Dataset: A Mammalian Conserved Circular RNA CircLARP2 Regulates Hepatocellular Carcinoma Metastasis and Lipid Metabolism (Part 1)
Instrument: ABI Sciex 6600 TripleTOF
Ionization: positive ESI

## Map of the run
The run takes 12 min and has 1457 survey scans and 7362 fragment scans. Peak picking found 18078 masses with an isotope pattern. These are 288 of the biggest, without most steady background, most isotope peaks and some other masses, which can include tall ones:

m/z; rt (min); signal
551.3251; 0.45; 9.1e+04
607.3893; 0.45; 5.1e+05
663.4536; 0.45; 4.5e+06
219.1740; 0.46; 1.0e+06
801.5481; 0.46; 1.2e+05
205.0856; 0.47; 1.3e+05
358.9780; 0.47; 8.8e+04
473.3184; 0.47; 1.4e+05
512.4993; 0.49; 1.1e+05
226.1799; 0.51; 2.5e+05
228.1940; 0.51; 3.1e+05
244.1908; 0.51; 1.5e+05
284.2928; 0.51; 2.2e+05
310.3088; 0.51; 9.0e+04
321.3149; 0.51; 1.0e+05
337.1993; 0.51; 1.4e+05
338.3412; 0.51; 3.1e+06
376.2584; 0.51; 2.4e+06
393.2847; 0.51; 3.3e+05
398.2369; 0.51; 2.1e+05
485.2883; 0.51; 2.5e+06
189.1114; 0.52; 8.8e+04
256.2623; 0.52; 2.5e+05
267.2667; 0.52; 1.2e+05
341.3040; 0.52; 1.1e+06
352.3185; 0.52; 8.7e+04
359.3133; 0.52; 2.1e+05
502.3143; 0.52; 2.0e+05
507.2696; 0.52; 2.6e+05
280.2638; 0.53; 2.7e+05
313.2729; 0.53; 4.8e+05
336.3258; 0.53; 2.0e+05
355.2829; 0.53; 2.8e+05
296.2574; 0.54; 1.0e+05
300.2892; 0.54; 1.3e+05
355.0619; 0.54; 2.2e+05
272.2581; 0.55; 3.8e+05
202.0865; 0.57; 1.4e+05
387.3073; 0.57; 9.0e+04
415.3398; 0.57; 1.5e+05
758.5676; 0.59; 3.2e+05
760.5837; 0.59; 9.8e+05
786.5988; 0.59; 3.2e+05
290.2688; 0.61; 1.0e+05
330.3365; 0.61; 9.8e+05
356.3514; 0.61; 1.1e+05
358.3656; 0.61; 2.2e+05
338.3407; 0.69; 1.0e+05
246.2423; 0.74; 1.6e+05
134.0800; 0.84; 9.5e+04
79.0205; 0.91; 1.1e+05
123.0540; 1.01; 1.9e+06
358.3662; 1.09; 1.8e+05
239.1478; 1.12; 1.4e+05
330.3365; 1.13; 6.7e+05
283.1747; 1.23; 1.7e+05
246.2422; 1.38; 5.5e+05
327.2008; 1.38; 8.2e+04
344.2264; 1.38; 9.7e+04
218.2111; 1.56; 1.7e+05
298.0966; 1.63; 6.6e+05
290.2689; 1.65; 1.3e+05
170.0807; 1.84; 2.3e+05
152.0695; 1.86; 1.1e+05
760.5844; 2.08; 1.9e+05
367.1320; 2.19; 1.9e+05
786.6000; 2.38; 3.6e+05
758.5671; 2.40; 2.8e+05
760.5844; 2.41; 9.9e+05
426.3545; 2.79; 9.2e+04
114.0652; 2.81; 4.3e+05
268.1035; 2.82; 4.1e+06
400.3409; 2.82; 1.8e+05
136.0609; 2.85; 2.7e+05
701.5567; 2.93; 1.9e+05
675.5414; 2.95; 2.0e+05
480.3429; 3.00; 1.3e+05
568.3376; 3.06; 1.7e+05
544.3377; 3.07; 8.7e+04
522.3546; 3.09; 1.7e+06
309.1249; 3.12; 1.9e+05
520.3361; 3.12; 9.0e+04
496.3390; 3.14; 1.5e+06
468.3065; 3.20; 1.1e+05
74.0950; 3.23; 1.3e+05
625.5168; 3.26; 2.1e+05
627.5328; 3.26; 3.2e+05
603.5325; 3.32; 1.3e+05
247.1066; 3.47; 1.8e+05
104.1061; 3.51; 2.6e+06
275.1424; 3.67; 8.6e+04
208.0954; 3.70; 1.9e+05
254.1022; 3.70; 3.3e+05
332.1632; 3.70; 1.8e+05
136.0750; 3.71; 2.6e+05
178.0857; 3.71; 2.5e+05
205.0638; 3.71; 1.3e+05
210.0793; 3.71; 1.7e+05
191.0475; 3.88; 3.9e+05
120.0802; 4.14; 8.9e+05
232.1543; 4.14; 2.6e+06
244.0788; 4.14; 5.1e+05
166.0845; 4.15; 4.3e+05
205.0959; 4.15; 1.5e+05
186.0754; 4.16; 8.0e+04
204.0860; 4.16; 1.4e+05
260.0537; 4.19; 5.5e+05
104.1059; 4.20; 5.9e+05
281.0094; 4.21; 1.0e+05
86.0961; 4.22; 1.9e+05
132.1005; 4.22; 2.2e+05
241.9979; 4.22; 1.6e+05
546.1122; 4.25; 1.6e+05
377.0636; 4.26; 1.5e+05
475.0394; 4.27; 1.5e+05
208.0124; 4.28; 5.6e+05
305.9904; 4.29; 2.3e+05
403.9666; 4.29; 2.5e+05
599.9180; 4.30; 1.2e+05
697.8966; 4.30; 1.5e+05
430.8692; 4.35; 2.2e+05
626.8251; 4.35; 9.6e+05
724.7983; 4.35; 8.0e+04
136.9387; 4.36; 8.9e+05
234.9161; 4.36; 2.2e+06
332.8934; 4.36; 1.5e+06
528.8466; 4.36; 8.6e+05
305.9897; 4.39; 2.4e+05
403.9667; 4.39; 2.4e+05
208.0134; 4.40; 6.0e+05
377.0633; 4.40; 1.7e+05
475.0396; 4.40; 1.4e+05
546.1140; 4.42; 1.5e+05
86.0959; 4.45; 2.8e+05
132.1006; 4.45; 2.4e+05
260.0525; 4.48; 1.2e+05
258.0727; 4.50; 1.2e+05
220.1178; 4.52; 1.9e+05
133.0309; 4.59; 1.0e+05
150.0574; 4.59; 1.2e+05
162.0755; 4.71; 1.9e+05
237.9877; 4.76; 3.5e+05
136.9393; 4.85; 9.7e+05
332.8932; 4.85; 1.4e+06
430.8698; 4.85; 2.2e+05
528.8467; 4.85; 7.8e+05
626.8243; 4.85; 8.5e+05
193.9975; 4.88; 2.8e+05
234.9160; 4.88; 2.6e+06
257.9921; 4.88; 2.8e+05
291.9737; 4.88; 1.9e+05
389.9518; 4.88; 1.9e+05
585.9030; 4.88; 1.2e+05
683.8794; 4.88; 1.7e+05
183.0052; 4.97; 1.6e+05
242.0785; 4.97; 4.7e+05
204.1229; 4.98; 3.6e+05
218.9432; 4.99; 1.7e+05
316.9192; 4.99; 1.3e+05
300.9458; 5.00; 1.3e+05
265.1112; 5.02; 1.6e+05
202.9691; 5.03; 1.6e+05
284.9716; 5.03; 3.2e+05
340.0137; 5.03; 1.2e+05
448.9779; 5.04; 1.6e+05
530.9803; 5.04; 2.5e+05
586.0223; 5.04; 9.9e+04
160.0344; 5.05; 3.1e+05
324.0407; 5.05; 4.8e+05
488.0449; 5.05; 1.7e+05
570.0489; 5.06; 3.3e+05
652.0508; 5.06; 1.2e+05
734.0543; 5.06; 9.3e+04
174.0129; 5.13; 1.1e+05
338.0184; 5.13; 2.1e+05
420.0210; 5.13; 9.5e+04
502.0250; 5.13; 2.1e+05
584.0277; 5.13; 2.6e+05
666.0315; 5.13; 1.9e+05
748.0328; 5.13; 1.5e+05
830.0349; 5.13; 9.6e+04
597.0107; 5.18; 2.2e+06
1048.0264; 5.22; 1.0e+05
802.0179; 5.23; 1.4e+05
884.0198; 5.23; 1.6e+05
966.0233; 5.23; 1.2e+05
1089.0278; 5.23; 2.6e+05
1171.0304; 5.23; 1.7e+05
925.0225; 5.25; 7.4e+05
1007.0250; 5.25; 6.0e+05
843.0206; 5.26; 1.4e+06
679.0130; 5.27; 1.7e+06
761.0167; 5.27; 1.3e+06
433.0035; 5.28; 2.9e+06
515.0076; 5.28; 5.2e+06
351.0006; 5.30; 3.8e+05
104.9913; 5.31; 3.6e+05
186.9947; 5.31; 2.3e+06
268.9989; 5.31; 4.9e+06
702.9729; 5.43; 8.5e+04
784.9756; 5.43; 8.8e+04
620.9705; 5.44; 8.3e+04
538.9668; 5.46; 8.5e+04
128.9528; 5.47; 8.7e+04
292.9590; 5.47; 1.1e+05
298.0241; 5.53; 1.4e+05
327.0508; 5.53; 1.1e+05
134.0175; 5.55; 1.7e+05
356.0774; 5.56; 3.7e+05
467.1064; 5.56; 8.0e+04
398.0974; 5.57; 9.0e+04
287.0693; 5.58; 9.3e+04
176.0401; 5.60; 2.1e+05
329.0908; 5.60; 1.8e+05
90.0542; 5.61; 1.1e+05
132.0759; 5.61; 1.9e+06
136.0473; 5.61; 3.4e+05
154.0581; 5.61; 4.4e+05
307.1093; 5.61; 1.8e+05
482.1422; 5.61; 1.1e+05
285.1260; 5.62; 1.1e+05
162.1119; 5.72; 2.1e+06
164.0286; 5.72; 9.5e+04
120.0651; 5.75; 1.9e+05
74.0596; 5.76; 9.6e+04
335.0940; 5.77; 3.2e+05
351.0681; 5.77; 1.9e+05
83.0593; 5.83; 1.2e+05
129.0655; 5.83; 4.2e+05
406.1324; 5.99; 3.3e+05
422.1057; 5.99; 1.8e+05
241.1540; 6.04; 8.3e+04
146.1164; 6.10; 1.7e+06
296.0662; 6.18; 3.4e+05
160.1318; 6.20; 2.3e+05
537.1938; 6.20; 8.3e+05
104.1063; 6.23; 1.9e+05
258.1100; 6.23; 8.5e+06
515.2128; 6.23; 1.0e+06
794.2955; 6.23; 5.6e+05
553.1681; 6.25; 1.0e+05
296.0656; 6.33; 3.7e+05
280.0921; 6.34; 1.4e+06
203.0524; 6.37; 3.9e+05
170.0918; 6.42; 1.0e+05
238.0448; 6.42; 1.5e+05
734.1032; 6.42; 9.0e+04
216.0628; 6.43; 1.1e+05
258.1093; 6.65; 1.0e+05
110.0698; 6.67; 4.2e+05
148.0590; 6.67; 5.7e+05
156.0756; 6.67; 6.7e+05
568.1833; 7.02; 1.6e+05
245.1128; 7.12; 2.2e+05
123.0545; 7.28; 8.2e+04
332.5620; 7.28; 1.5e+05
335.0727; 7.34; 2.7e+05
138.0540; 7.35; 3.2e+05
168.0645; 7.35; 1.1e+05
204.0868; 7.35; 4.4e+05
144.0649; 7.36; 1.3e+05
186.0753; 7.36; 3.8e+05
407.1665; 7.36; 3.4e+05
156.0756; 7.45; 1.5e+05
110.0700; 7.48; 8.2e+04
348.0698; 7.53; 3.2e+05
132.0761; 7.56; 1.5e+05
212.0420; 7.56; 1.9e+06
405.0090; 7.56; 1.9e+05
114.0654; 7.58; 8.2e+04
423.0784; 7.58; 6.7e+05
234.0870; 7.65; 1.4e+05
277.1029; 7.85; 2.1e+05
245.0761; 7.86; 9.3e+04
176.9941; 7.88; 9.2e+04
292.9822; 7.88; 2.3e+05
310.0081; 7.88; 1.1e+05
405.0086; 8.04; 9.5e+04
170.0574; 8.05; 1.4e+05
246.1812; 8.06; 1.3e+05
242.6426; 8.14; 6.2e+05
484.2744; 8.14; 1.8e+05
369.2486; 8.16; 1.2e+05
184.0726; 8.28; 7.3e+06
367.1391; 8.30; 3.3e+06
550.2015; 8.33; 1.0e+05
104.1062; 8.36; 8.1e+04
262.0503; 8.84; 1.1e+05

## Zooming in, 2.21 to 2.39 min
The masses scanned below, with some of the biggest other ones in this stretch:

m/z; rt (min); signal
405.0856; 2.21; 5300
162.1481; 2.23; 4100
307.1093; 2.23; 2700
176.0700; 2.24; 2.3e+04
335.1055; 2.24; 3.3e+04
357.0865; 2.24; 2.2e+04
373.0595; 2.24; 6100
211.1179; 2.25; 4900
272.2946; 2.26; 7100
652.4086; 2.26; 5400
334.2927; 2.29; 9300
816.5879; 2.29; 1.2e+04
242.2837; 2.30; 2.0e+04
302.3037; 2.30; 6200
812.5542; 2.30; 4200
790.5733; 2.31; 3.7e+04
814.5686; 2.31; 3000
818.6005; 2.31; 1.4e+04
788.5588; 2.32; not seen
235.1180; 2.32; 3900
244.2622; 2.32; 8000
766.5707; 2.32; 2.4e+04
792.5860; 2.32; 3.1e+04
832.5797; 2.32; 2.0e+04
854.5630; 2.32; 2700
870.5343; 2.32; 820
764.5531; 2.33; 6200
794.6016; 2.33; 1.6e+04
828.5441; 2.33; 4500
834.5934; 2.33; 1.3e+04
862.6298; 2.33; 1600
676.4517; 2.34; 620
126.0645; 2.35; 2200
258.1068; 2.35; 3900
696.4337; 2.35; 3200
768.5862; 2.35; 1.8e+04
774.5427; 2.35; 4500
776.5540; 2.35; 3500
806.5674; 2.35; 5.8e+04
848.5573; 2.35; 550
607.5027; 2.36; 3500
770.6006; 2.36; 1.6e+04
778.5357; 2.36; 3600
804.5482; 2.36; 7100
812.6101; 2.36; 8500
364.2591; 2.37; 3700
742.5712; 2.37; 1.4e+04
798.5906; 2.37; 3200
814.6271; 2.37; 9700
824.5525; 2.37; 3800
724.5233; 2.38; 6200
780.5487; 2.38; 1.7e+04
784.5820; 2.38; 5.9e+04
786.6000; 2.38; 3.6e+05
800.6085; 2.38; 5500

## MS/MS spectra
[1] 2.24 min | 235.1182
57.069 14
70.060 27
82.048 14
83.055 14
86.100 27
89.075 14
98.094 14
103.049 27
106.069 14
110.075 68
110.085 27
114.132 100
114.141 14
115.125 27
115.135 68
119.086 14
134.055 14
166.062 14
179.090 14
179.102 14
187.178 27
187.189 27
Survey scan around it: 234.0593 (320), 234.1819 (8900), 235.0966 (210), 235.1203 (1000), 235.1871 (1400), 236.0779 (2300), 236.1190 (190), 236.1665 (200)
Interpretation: Composition C11H15N4O2+; not identified further. This scan alone may not settle the call. Much of the strong signal is not assigned to this ion. The spectrum may be mixed.

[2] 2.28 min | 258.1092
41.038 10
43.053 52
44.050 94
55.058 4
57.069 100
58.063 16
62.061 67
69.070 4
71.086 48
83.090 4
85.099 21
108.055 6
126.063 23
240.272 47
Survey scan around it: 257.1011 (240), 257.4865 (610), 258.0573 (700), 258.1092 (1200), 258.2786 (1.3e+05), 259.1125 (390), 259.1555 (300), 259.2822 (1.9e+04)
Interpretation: Fragments with one fitting formula: 71.086 C5H11+, 62.061 C2H8NO+, 57.069 C4H9+, 44.050 C2H6N+, 41.038 C3H5+. The spectrum may be mixed.

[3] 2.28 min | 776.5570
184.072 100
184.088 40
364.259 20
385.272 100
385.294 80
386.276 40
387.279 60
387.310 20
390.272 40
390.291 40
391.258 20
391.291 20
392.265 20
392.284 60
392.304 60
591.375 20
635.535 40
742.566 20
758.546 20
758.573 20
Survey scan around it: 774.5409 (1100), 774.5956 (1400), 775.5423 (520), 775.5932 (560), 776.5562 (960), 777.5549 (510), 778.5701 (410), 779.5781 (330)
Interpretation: Assigned ions: 591.375 C34H56O6P+, 364.259 C18H39NO4P+, 184.072 C5H15NO4P+. Ion formula probably C45H79NO7P+. (p = 0.75)

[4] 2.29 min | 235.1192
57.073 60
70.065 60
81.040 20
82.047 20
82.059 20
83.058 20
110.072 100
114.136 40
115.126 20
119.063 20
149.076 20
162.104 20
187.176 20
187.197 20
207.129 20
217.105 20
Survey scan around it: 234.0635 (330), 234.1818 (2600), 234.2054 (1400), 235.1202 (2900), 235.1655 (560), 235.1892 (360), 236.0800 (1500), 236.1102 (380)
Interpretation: Fragments: 162.104 C9H12N3+, 110.072 C5H8N3+, 70.065 C4H8N+. [M+H]+ of C11H14N4O2, probably Cyclo(his-pro), O=C1C(Cc2cnc[nH]2)N=C(O)C2CCCN12.

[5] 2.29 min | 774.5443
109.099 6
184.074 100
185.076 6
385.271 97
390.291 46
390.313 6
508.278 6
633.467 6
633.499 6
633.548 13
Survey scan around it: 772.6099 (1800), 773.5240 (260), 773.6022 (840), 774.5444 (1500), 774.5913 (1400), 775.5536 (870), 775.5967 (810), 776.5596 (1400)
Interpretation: Composition C45H77NO7P+; not identified further. (p = 0.98) Likely class: Glycerophospholipids. This scan alone may not settle the call.

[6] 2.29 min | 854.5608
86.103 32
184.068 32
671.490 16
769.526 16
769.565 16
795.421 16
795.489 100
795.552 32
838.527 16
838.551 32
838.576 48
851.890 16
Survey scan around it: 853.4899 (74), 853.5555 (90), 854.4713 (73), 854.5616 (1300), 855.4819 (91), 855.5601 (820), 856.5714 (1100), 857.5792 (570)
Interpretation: Ion formula probably C48H82NNaO8P+. Another ion of the same compound would help confirm this.

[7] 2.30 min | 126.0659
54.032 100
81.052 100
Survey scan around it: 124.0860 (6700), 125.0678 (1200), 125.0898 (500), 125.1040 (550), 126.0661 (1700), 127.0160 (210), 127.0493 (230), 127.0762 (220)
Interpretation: Composition C5H8N3O+; not identified further. This scan alone may not settle the call. Much of the strong signal is not assigned to this ion.

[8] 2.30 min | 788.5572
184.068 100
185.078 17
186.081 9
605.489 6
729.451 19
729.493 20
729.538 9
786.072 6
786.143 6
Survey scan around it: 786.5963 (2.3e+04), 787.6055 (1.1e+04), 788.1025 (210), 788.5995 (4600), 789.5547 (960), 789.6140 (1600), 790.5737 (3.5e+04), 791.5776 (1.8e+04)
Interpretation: Composition C44H80NNaO7P+; not identified further. This scan alone may not settle the call.

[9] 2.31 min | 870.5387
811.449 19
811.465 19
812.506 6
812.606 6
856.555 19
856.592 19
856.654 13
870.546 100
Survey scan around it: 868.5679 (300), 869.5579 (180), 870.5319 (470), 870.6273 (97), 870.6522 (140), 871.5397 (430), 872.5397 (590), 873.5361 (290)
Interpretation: Elutes with scan 6, and the two masses fit one molecule, C48H82NO8P, as [M+Na]+ there and [M+K]+ here. The ion is then C48H82KNO8P+.

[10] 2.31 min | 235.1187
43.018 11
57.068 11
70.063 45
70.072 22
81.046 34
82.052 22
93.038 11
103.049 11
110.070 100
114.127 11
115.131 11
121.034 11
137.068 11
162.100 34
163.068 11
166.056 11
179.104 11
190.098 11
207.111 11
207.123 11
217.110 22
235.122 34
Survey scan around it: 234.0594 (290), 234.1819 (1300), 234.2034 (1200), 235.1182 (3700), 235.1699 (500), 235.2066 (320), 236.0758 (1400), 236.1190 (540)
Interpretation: Tentatively Cyclo(his-pro), O=C1C(Cc2cnc[nH]2)N=C(O)C2CCCN12 (C11H14N4O2, [M+H]+). (p = 0.62). Likely class: Carboxylic acids and derivatives. This scan alone may not settle the call.
Ranked candidates for C11H14N4O2 [M+H]+:
0.62 Cyclo(his-pro), O=C1C(Cc2cnc[nH]2)N=C(O)C2CCCN12
0.38 other

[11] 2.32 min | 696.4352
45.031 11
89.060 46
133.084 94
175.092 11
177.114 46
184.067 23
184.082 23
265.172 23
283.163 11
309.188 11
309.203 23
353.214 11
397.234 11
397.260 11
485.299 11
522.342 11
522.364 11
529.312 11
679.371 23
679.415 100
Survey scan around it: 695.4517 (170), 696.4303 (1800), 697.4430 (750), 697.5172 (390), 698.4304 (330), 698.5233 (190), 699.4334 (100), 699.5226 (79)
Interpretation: Peaks explained: 679.415 C30H63O16+, 133.084 C6H13O3+. Ion formula probably C30H66NO16+. (p = 0.71)

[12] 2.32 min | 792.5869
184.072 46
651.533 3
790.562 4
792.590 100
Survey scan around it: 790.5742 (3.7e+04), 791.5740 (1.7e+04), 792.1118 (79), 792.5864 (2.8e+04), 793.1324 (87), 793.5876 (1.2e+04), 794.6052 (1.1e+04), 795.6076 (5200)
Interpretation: Level 3: PC O-38:6 | C46H82NO7P | [M+H]+. Sum composition; the individual chains are not resolved.

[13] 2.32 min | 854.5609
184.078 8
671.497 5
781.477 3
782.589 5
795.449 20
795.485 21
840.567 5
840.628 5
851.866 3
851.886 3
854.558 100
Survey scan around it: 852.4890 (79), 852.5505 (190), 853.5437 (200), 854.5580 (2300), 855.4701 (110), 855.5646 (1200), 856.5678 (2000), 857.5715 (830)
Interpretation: Ion formula probably C48H82NNaO8P+. Another ion of the same compound would help confirm this.

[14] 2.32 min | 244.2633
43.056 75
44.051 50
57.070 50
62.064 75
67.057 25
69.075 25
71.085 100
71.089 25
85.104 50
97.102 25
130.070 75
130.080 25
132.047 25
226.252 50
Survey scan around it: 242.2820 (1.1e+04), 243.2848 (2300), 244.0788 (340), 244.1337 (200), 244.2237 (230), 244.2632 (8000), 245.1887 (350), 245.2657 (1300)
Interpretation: Precursor loses H2O to 226.252. Fragments with one fitting formula: 71.085 C5H11+, 57.070 C4H9+.

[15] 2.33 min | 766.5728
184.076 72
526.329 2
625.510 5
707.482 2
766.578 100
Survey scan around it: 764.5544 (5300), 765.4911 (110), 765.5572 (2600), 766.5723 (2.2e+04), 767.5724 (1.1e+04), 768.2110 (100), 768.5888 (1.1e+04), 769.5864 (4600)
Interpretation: Composition C44H81NO7P+; not identified further. (p = 0.99) Likely class: Glycerophospholipids.

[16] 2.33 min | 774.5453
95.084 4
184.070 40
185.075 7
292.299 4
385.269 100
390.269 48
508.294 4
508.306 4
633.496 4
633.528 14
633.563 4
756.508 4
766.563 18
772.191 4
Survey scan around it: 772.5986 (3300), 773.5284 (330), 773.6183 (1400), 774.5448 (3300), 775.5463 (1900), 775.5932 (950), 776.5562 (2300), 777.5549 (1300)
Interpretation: Fragment formulas: 633.563 C44H73O2+, 292.299 C20H38N+. Composition C45H77NO7P+; not identified further. (p = 1.00)

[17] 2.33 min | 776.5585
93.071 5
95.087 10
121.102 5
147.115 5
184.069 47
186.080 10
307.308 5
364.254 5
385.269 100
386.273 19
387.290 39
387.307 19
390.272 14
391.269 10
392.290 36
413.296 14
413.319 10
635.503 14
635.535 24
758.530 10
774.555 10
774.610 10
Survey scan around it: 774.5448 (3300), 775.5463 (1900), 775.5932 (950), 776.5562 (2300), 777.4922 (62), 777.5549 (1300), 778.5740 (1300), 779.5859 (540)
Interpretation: Fragment formulas: 392.290 C20H43NO4P+, 387.290 C25H39O3+. Composition C45H79NO7P+; not identified further. (p = 0.96) Likely class: Glycerophospholipids.

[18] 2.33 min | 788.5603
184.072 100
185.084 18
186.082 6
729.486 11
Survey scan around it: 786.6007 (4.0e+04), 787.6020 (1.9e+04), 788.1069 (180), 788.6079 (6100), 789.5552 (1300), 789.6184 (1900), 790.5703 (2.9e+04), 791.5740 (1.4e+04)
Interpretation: Composition C44H80NNaO7P+; not identified further. (p = 0.98) Likely class: Glycerophospholipids.

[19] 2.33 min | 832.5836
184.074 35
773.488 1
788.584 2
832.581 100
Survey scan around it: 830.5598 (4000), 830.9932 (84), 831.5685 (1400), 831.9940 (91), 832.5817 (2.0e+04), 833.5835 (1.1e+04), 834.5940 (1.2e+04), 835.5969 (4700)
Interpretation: Elutes with scan 6, and the two masses fit one molecule, C48H82NO8P, as [M+Na]+ there and [M+H]+ here. Level 3: PC 40:7 | C48H82NO8P | [M+H]+.

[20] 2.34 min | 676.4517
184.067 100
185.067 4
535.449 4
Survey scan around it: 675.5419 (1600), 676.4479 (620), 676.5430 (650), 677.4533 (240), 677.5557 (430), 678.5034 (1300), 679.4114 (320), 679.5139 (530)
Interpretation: Ion formula probably C35H67NO9P+. This scan alone may not settle the call. The spectrum may be mixed.

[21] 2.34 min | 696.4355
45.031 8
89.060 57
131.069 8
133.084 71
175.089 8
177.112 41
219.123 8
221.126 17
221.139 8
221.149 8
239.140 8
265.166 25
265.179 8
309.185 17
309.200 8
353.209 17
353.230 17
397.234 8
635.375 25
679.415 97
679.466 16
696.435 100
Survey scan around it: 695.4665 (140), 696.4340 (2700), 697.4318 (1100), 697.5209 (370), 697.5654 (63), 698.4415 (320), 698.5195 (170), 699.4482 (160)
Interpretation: Composition C30H66NO16+; not identified further. (p = 0.99) Likely class: Organooxygen compounds.

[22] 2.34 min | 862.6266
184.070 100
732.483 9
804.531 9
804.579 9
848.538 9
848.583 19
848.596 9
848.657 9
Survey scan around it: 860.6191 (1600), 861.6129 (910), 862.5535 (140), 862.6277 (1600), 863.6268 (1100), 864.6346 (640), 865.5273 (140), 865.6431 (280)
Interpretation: Ion formula probably C50H89NO8P+.

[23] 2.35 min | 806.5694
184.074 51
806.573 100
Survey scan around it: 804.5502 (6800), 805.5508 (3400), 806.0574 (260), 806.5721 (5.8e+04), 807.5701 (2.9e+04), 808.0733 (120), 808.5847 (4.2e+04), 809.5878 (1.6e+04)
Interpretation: Fragments are those of a phosphatidylcholine. Mass fits PC 38:6, C46H80NO8P, as [M+H]+.

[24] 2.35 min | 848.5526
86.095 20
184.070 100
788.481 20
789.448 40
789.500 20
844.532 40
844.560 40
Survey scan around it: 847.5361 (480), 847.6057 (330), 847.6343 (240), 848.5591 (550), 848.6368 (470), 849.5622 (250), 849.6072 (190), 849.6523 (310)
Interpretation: Ion formula probably C46H84KNO8P+. Another ion of the same compound would help confirm this.

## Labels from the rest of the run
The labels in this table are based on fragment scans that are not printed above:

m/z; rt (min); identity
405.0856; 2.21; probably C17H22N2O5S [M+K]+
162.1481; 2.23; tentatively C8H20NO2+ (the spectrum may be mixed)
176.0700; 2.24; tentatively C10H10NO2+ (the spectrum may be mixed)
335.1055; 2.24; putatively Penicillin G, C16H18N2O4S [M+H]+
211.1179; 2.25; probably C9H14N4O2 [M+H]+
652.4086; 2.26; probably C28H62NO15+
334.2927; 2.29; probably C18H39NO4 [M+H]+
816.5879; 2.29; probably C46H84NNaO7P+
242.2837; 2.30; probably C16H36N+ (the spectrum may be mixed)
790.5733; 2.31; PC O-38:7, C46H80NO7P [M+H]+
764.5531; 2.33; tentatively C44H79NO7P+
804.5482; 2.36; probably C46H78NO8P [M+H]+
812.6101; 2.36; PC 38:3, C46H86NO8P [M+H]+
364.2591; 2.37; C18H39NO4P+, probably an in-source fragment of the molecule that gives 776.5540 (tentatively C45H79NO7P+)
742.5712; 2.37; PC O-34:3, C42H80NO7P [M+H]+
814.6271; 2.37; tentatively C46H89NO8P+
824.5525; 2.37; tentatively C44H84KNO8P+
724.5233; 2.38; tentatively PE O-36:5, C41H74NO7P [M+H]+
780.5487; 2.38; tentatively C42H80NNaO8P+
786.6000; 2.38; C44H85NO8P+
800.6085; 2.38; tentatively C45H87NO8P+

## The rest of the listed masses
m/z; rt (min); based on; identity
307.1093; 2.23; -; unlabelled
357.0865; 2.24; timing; probably [M+Na]+ of the molecule that gives 335.1055 (putatively Penicillin G)
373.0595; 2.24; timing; probably [M+K]+ of the molecule that gives 335.1055 (putatively Penicillin G)
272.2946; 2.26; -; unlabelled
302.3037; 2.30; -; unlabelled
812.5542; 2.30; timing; probably [M+Na]+ of the molecule that gives 790.5733 (PC O-38:7)
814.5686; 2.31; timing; probably [M+Na]+ of the molecule that gives 792.5860 (PC O-38:6)
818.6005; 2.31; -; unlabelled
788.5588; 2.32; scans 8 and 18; probably C44H80NNaO7P+ (not in the survey scan, so doubtful)
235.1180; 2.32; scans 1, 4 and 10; likely Cyclo(his-pro), C11H14N4O2 [M+H]+
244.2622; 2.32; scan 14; unlabelled
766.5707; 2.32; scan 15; C44H81NO7P+
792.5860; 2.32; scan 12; PC O-38:6, C46H82NO7P [M+H]+
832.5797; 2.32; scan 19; PC 40:7, C48H82NO8P [M+H]+
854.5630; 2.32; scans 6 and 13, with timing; probably [M+Na]+ of the molecule that gives 832.5797 (PC 40:7)
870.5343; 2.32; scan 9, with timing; probably [M+K]+ of the molecule that gives 832.5797 (PC 40:7)
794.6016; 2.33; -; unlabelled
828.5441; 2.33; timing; probably [M+Na]+ of the molecule that gives 806.5674 (PC 38:6)
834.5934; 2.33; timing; probably [M+Na]+ of the molecule that gives 812.6101 (PC 38:3)
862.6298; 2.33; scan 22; tentatively C50H89NO8P+
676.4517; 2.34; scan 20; tentatively C35H67NO9P+ (the spectrum may be mixed)
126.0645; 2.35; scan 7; probably C5H8N3O+ (the spectrum may be mixed)
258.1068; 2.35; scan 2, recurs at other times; unlabelled (perhaps background, or a peak's tail)
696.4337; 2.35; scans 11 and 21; tentatively C30H66NO16+
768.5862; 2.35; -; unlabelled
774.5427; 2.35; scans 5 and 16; probably C45H77NO7P+
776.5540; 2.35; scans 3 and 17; tentatively C45H79NO7P+
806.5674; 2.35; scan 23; PC 38:6, C46H80NO8P [M+H]+
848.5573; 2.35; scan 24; tentatively C46H84KNO8P+
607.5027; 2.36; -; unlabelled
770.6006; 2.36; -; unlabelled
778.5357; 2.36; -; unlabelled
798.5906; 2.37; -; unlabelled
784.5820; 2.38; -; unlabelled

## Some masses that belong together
- At 2.24 min, 3 masses probably come from one molecule, putatively Penicillin G (C16H18N2O4S): 335.1055 [M+H]+, 357.0865 [M+Na]+ and 373.0595 [M+K]+.
- At 2.31 min, 2 masses probably come from one molecule, PC O-38:7 (C46H80NO7P): 790.5733 [M+H]+ and 812.5542 [M+Na]+.
- At 2.32 min, 2 masses probably come from one molecule, PC O-38:6 (C46H82NO7P): 792.5860 [M+H]+ and 814.5686 [M+Na]+.
- At 2.32 min, 3 masses probably come from one molecule, PC 40:7 (C48H82NO8P): 832.5797 [M+H]+, 854.5630 [M+Na]+ and 870.5343 [M+K]+.
- At 2.35 min, 2 masses probably come from one molecule, PC 38:6 (C46H80NO8P): 806.5674 [M+H]+ and 828.5441 [M+Na]+.
- At 2.36 min, 2 masses probably come from one molecule, PC 38:3 (C46H86NO8P): 812.6101 [M+H]+ and 834.5934 [M+Na]+.